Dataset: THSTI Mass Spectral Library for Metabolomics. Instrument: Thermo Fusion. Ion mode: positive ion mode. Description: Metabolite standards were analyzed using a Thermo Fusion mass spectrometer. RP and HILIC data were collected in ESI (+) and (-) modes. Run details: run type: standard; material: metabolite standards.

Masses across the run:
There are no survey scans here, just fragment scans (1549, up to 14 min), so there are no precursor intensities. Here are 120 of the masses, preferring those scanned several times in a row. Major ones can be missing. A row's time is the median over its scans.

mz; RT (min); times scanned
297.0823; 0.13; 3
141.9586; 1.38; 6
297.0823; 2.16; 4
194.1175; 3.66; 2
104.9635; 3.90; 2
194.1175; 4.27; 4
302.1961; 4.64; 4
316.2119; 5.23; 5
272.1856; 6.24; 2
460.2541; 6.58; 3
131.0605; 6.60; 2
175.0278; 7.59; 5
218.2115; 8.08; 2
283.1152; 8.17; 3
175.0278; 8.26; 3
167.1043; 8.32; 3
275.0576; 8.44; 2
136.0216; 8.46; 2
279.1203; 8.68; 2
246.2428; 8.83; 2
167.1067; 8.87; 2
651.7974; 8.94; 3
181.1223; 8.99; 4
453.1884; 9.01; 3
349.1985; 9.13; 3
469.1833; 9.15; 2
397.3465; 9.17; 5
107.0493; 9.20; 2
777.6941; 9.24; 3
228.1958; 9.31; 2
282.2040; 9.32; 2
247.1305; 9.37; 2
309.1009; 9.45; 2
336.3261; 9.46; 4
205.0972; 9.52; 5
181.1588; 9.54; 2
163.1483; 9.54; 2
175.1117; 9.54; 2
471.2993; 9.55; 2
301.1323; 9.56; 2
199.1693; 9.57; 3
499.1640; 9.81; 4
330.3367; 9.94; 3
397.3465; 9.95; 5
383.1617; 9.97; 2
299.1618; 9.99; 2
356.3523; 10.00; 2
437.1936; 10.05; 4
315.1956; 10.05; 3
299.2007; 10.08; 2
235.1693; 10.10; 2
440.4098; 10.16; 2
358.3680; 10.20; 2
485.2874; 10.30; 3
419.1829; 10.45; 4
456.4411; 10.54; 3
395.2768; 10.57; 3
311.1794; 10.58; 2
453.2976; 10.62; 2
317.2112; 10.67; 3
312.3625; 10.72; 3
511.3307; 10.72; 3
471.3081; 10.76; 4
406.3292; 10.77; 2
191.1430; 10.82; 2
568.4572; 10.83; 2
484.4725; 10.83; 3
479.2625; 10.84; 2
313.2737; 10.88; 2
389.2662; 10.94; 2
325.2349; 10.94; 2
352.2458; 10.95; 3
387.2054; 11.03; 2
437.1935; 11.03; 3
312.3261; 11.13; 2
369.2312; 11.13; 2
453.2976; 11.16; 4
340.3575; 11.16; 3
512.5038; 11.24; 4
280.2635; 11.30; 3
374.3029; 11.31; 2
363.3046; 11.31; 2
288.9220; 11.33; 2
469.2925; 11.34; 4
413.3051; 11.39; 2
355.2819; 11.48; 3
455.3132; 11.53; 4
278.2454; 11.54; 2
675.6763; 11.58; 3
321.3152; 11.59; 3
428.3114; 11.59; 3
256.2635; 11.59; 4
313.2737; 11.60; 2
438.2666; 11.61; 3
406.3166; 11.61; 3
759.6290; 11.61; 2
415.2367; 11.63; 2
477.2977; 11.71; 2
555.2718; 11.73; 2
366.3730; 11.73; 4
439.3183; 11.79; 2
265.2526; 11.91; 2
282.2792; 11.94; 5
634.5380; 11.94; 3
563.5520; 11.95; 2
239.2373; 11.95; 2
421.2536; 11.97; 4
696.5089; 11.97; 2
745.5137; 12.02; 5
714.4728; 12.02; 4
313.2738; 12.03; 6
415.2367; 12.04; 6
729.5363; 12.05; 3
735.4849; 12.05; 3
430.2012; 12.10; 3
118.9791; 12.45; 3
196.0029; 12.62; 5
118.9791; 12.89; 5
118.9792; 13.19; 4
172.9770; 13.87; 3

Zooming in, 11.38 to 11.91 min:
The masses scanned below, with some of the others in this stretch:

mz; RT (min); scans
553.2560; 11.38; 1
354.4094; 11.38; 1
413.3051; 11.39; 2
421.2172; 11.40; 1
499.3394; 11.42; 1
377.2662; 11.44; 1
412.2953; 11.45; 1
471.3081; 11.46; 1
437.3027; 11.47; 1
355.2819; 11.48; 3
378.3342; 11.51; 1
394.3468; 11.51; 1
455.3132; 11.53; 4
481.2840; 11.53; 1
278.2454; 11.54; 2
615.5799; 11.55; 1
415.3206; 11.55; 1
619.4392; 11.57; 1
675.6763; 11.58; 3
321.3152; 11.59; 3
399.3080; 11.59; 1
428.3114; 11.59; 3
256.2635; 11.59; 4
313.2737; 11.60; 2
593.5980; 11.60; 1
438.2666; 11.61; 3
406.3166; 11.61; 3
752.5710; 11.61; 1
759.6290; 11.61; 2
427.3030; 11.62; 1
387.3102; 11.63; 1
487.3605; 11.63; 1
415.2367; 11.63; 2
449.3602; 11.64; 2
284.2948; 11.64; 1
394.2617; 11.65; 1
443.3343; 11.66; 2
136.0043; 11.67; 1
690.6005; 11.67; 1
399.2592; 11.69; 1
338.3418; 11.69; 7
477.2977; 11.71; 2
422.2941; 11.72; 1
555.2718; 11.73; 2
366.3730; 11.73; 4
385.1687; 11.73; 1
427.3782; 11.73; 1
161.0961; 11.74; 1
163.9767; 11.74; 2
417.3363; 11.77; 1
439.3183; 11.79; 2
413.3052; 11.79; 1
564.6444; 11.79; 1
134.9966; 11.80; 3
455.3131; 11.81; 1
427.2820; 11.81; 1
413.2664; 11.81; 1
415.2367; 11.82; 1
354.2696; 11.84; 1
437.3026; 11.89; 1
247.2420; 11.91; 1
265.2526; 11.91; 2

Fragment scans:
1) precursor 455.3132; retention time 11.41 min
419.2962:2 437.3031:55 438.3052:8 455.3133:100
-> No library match. Candidate ion formulas, none certain: C22H48O7P+ 0.58; C27H44NaO4+ 0.18. The first would be C22H47O7P as [M+H]+. Precursor loses H2O to 437.3031.

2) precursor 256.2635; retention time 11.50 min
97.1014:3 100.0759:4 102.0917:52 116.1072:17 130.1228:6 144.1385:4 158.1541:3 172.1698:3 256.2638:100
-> Ion C16H34NO+, likely [M+H]+ of C16H33NO; structure open. Likely class: Fatty Acyls.
Ranked candidates for C16H33NO [M+H]+: 10% Palmitamide, CCCCCCCCCCCCCCCC(N)=O; 5% N,N-dimethyltetradecanamide, CCCCCCCCCCCCCC(=O)N(C)C; 4% N-methylpentadecanamide, CCCCCCCCCCCCCCC(=O)NC; 81% other
Peak formulas, by exact mass: 97.1014 C7H13+; 100.0759 C5H10NO+; 102.0917 C5H12NO+; 116.1072 C6H14NO+; 130.1228 C7H16NO+; 144.1385 C8H18NO+; 158.1541 C9H20NO+ (C7H14 lost); 172.1698 C10H22NO+ (C6H12 lost); 256.2638 C16H34NO+ precursor

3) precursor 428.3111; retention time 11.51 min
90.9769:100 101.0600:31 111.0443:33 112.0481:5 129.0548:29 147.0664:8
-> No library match. Formula: undetermined. Small ions: 147.0664 C7H7N4+, 129.0548 C6H9O3+, 111.0443 C6H7O2+, 101.0600 C5H9O2+.

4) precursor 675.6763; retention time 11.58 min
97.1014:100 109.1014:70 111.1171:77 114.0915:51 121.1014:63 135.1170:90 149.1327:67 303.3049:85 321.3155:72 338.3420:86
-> Ion formula C44H87N2O2+; adduct and structure open.
Peak formulas, by exact mass: 97.1014 C7H13+; 109.1014 C8H13+; 111.1171 C8H15+; 114.0915 C6H12NO+; 121.1014 C9H13+; 135.1170 C10H15+; 149.1327 C11H17+; 303.3049 C22H39+; 321.3155 C22H41O+; 338.3420 C22H44NO+

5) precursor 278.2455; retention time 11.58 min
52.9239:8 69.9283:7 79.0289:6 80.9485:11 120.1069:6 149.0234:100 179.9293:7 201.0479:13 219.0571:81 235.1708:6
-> Appears at about the same time as scan 2, and together they fit one molecule, C16H33NO, as [M+H]+ there and [M+Na]+ here. That would make the ion C16H33NNaO+.

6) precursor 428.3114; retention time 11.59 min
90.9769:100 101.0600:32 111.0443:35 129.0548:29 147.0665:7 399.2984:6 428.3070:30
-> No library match. Formula: undetermined. Small ions: 147.0665 C7H7N4+, 129.0548 C6H9O3+, 111.0443 C6H7O2+, 101.0600 C5H9O2+.

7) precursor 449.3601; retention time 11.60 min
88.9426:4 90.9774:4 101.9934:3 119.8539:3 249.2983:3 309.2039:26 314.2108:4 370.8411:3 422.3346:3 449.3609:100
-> Ion C26H50NaO4+, likely [M+Na]+ of C26H50O4; structure open. This scan alone may not settle the call.
Ranked candidates for C26H50O4 [M+Na]+: 9% bis(8-methylnonyl) hexanedioate, CC(C)CCCCCCCOC(=O)CCCCC(=O)OCCCCCCCC(C)C; 4% didecyl hexanedioate, CCCCCCCCCCOC(=O)CCCCC(=O)OCCCCCCCCCC; 3% bis(2-propylheptyl) hexanedioate, CCCCCC(CCC)COC(=O)CCCCC(=O)OCC(CCC)CCCCC; 84% other
Peak formulas, by exact mass: 309.2039 C16H30NaO4+; 449.3609 C26H50NaO4+ precursor

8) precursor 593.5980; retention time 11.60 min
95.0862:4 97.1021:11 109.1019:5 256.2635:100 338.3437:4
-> Ion formula C38H77N2O2+; adduct and structure open.
Peak formulas, by exact mass: 95.0862 C7H11+; 97.1021 C7H13+; 109.1019 C8H13+; 256.2635 C16H34NO+

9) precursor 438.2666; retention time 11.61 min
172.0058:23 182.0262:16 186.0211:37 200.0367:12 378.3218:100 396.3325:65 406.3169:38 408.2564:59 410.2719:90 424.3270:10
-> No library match. Formula: undetermined. Precursor loses CO to 410.2719, CH2O to 408.2564.

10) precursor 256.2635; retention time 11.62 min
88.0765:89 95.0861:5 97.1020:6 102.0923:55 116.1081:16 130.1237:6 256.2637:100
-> [M+H]+ of C16H33NO; probably Palmitamide, CCCCCCCCCCCCCCCC(N)=O or a near isomer. Likely class: Fatty Acyls.
Peak formulas, by exact mass: 88.0765 C4H10NO+; 95.0861 C7H11+; 97.1020 C7H13+; 102.0923 C5H12NO+; 116.1081 C6H14NO+; 130.1237 C7H16NO+; 256.2637 C16H34NO+ precursor

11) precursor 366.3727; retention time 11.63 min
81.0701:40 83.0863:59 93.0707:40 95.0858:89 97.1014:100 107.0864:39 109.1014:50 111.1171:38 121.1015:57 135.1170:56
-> Ion C24H48NO+, likely [M+H]+ of C24H47NO; structure open. Likely class: Fatty Acyls.
Peak formulas, by exact mass: 81.0701 C6H9+; 83.0863 C6H11+; 93.0707 C7H9+; 95.0858 C7H11+; 97.1014 C7H13+; 107.0864 C8H11+; 109.1014 C8H13+; 111.1171 C8H15+; 121.1015 C9H13+; 135.1170 C10H15+

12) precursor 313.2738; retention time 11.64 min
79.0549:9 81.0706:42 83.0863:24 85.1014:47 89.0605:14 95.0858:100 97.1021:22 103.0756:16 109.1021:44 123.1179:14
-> Likely the lipid MG 16:0 (C19H38O4, [M+H-H2O]+).
Peak formulas, by exact mass: 79.0549 C6H7+; 81.0706 C6H9+; 83.0863 C6H11+; 85.1014 C6H13+; 95.0858 C7H11+; 97.1021 C7H13+; 103.0756 C5H11O2+; 109.1021 C8H13+; 123.1179 C9H15+

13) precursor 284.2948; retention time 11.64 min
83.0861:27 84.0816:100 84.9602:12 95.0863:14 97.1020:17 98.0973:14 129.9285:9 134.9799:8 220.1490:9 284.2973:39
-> Ion C18H38NO+, likely [M+H]+ of C18H37NO; structure open.
Peak formulas, by exact mass: 83.0861 C6H11+; 84.0816 C5H10N+; 95.0863 C7H11+; 97.1020 C7H13+; 98.0973 C6H12N+; 284.2973 C18H38NO+ precursor

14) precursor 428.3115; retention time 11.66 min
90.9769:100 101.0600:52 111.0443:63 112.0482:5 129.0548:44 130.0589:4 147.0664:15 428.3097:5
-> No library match. Formula: undetermined. Small ions: 147.0664 C7H7N4+, 129.0548 C6H9O3+, 111.0443 C6H7O2+, 101.0600 C5H9O2+.

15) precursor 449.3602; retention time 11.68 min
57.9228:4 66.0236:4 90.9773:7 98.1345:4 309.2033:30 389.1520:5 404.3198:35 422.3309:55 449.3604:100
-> Ion formula C26H50NaO4+; adduct and structure open. This scan alone may not settle the call.

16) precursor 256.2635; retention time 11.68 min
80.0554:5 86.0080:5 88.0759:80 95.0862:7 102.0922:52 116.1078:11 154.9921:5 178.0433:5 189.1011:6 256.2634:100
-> Tentatively Palmitamide, CCCCCCCCCCCCCCCC(N)=O or a related isomer (C16H33NO, [M+H]+). Likely class: Fatty Acyls.
Peak formulas, by exact mass: 88.0759 C4H10NO+; 95.0862 C7H11+; 102.0922 C5H12NO+; 116.1078 C6H14NO+; 256.2634 C16H34NO+ precursor

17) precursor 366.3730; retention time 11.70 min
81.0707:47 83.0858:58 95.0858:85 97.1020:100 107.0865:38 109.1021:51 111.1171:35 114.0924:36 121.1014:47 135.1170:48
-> Ion C24H48NO+, likely [M+H]+ of C24H47NO; structure open.
Peak formulas, by exact mass: 81.0707 C6H9+; 83.0858 C6H11+; 95.0858 C7H11+; 97.1020 C7H13+; 107.0865 C8H11+; 109.1021 C8H13+; 111.1171 C8H15+; 114.0924 C6H12NO+; 121.1014 C9H13+; 135.1170 C10H15+

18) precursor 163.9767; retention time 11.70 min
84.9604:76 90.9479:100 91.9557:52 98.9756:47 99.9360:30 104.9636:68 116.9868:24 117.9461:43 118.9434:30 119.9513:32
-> Reads as inorganic or metal-containing ion.

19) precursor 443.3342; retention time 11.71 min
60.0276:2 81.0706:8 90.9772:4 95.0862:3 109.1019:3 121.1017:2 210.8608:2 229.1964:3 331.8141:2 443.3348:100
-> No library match. Formula: undetermined. Small ions: 121.1017 C9H13+, 109.1019 C8H13+, 95.0862 C7H11+.

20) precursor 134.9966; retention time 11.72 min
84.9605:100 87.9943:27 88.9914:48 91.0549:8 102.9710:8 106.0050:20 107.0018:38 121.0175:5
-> Likely calcium adduct ion: CaC2H7O4+.

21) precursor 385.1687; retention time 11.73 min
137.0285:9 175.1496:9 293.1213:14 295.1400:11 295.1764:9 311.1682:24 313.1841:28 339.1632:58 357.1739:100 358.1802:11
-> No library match. Formula: undetermined. Precursor loses CO to 357.1739, CH2O2 to 339.1632, C2H2O3 to 311.1682.

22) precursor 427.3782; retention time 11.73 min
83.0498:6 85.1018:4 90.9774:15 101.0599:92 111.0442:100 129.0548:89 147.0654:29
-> Ion C26H51O4+, likely [M+H]+ of C26H50O4; structure open. Likely class: Fatty Acyls.
Ranked candidates for C26H50O4 [M+H]+: 21% bis(8-methylnonyl) hexanedioate, CC(C)CCCCCCCOC(=O)CCCCC(=O)OCCCCCCCC(C)C; 8% didecyl hexanedioate, CCCCCCCCCCOC(=O)CCCCC(=O)OCCCCCCCCCC; 3% bis(5-methyl-2-propan-2-ylhexyl) hexanedioate, CC(C)CCC(COC(=O)CCCCC(=O)OCC(CCC(C)C)C(C)C)C(C)C; 68% other
Peak formulas, by exact mass: 83.0498 C5H7O+; 85.1018 C6H13+; 101.0599 C5H9O2+; 111.0442 C6H7O2+; 129.0548 C6H9O3+; 147.0654 C6H11O4+

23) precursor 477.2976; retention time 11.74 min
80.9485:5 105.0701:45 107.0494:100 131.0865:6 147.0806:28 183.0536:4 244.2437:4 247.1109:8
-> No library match. Formula: undetermined. Small ions: 107.0494 C7H7O+, 105.0701 C8H9+.

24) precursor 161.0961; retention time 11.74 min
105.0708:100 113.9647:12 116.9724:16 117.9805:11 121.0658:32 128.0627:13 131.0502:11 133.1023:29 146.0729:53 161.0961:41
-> Ion formula C11H13O+; adduct and structure open.
Ranked candidates: 4% 2,8-dimethyl-3,4-dihydro-2H-chromen-4-ol, Cc1cccc2c1OC(C)CC2O as [M+H-H2O]+; 3% 2,6-dimethyl-2H-chromene, Cc1ccc2c(c1)C=CC(C)O2 as [M+H]+; 3% 2,7-dimethyl-2H-chromene, Cc1ccc2c(c1)OC(C)C=C2 as [M+H]+; 3% Cc1ccc2c(c1)C(O)C(C)CO2 as [M+H-H2O]+ (in silico); 87% other
Peak formulas, by exact mass: 105.0708 C8H9+ (C3H4O lost); 121.0658 C8H9O+ (C3H4 lost); 128.0627 C10H8+•; 131.0502 C9H7O+ (C2H6 lost); 133.1023 C10H13+ (CO lost); 146.0729 C10H10O+•; 161.0961 C11H13O+ precursor

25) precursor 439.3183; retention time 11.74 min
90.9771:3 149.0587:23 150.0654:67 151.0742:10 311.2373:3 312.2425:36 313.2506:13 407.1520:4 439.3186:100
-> Ion formula C27H44NaO3+; adduct and structure open. Another ion of the same compound would help confirm this.
Peak formulas, by exact mass: 149.0587 C7H10NaO2+; 151.0742 C7H12NaO2+; 311.2373 C22H31O+; 312.2425 C20H33NaO+•; 313.2506 C20H34NaO+; 439.3186 C27H44NaO3+ precursor

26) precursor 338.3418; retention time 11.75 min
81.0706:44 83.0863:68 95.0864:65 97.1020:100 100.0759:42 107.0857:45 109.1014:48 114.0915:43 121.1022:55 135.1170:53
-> Ion C22H44NO+, likely [M+H]+ of C22H43NO; structure open. Likely class: Fatty Acyls.
Peak formulas, by exact mass: 81.0706 C6H9+; 83.0863 C6H11+; 95.0864 C7H11+; 97.1020 C7H13+; 100.0759 C5H10NO+; 107.0857 C8H11+; 109.1014 C8H13+; 114.0915 C6H12NO+; 121.1022 C9H13+; 135.1170 C10H15+

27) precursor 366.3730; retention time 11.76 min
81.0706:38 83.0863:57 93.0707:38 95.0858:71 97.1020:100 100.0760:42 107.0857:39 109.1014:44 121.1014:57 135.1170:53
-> Ion C24H48NO+, likely [M+H]+ of C24H47NO; structure open. Likely class: Fatty Acyls.
Peak formulas, by exact mass: 81.0706 C6H9+; 83.0863 C6H11+; 93.0707 C7H9+; 95.0858 C7H11+; 97.1020 C7H13+; 100.0760 C5H10NO+; 107.0857 C8H11+; 109.1014 C8H13+; 121.1014 C9H13+; 135.1170 C10H15+

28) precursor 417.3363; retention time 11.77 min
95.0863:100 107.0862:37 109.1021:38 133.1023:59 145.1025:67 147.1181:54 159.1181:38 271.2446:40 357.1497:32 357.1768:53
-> Ion formula C27H45O3+; adduct and structure open. Likely class: Steroids and steroid derivatives.
Ranked candidates for C27H44O3 [M+H]+: 25% Calcitriol, C=C1C(=CC=C2CCCC3(C)C2CCC3C(C)CCCC(C)(C)O)CC(O)CC1O; 23% Secalciferol, C=C1CCC(O)CC1=CC=C1CCCC2(C)C1CCC2C(C)CCC(O)C(C)(C)O; 9% Tacalcitol, C=C1C(=CC=C2CCCC3(C)C2CCC3C(C)CCC(O)C(C)C)CC(O)CC1O; 43% other
Peak formulas, by exact mass: 95.0863 C7H11+; 107.0862 C8H11+; 109.1021 C8H13+; 133.1023 C10H13+; 145.1025 C11H13+; 147.1181 C11H15+; 159.1181 C12H15+

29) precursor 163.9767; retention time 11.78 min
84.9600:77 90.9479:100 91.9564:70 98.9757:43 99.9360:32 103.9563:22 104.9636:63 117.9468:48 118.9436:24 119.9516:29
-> Reads as inorganic or metal-containing ion.

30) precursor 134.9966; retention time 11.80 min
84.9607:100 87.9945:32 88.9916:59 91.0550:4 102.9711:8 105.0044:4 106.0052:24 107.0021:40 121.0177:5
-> Likely calcium adduct ion: CaC2H7O4+.

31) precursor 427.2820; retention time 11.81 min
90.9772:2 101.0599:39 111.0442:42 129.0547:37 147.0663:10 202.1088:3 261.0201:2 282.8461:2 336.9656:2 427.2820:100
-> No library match. Candidate ion formulas, none certain: C20H44O7P+ 0.61; C25H40NaO4+ 0.10. The first would be C20H43O7P as [M+H]+. Under C20H44O7P+: fragments: 147.0663 C6H11O4+, 129.0547 C6H9O3+, 111.0442 C6H7O2+, 101.0599 C5H9O2+.

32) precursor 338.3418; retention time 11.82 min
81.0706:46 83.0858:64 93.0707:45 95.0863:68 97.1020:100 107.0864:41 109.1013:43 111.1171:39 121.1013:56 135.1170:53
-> Ion C22H44NO+, likely [M+H]+ of C22H43NO; structure open.
Peak formulas, by exact mass: 81.0706 C6H9+; 83.0858 C6H11+; 93.0707 C7H9+; 95.0863 C7H11+; 97.1020 C7H13+; 107.0864 C8H11+; 109.1013 C8H13+; 111.1171 C8H15+; 121.1013 C9H13+; 135.1170 C10H15+

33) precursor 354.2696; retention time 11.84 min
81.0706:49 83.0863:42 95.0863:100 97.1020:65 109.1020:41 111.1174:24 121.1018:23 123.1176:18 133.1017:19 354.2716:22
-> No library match. Formula: undetermined. Small ions: 133.1017 C10H13+, 123.1176 C9H15+, 121.1018 C9H13+, 111.1174 C8H15+.

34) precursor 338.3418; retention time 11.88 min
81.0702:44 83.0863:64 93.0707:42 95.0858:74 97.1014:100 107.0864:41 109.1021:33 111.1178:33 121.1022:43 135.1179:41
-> Ion C22H44NO+, likely [M+H]+ of C22H43NO; structure open. Likely class: Fatty Acyls.
Peak formulas, by exact mass: 81.0702 C6H9+; 83.0863 C6H11+; 93.0707 C7H9+; 95.0858 C7H11+; 97.1014 C7H13+; 107.0864 C8H11+; 109.1021 C8H13+; 111.1178 C8H15+; 121.1022 C9H13+; 135.1179 C10H15+

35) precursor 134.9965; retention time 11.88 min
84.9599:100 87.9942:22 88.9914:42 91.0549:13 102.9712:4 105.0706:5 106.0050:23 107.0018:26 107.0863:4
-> Likely calcium adduct ion: CaC2H7O4+.

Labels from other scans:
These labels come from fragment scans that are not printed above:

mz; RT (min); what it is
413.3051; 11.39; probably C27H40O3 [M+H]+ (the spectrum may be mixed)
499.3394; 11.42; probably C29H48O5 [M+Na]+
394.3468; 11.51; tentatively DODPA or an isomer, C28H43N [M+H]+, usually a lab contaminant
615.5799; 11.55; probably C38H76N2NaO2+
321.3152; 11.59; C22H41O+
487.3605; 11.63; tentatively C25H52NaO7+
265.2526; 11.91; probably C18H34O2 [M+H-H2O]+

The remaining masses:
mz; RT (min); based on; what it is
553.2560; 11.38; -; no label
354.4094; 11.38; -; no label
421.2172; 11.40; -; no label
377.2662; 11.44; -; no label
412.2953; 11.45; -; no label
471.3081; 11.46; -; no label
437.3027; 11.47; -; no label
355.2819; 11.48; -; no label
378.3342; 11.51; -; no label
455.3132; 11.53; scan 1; no label
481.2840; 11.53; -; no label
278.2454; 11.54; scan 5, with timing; probably [M+Na]+ of the molecule that gives 256.2635 (likely Palmitamide or an isomer), usually a lab contaminant
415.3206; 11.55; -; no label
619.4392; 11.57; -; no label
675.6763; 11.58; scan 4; C44H87N2O2+
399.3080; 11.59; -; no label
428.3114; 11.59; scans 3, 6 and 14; no label
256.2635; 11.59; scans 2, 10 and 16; likely Palmitamide or an isomer, C16H33NO [M+H]+, usually a lab contaminant
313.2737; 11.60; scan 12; likely MG 16:0, C19H38O4 [M+H-H2O]+
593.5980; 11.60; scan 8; C38H77N2O2+
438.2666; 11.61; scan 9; no label
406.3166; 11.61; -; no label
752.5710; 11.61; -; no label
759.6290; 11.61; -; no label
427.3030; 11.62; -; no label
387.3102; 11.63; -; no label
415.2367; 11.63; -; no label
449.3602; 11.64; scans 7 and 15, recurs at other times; probably C26H50O4 [M+Na]+ (perhaps background, or a peak's tail)
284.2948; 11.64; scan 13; probably C18H37NO [M+H]+
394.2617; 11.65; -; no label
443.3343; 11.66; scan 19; no label
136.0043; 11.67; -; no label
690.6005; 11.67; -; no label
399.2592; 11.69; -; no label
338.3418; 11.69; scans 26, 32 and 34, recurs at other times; probably C22H43NO [M+H]+ (perhaps background, or a peak's tail)
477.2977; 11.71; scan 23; no label
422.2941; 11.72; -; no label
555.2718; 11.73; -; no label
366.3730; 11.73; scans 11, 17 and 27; probably C24H47NO [M+H]+
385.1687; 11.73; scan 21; no label
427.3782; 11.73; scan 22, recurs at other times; probably C26H50O4 [M+H]+ (perhaps background, or a peak's tail)
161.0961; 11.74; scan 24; C11H13O+
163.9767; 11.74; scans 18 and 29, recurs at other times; probably an inorganic or metal-containing ion (perhaps background, or a peak's tail)
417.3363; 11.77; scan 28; C27H45O3+
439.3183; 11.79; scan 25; probably C27H44NaO3+
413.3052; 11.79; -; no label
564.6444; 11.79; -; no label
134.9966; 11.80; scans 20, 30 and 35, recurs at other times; probably a calcium adduct ion (perhaps background, or a peak's tail)
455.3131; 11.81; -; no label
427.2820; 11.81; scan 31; no label
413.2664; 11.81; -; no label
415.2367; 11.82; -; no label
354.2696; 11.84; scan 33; no label
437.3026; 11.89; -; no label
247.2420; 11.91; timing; probably [M+H-2H2O]+ of the molecule that gives 265.2526 (C18H34O2)

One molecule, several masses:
- At 11.59 min, 2 masses probably come from one molecule, likely Palmitamide or an isomer (C16H33NO), usually a lab contaminant: 256.2635 [M+H]+ and 278.2454 [M+Na]+.
- At 11.91 min, 2 masses probably come from one molecule, C18H34O2: 265.2526 [M+H-H2O]+ and 247.2420 [M+H-2H2O]+.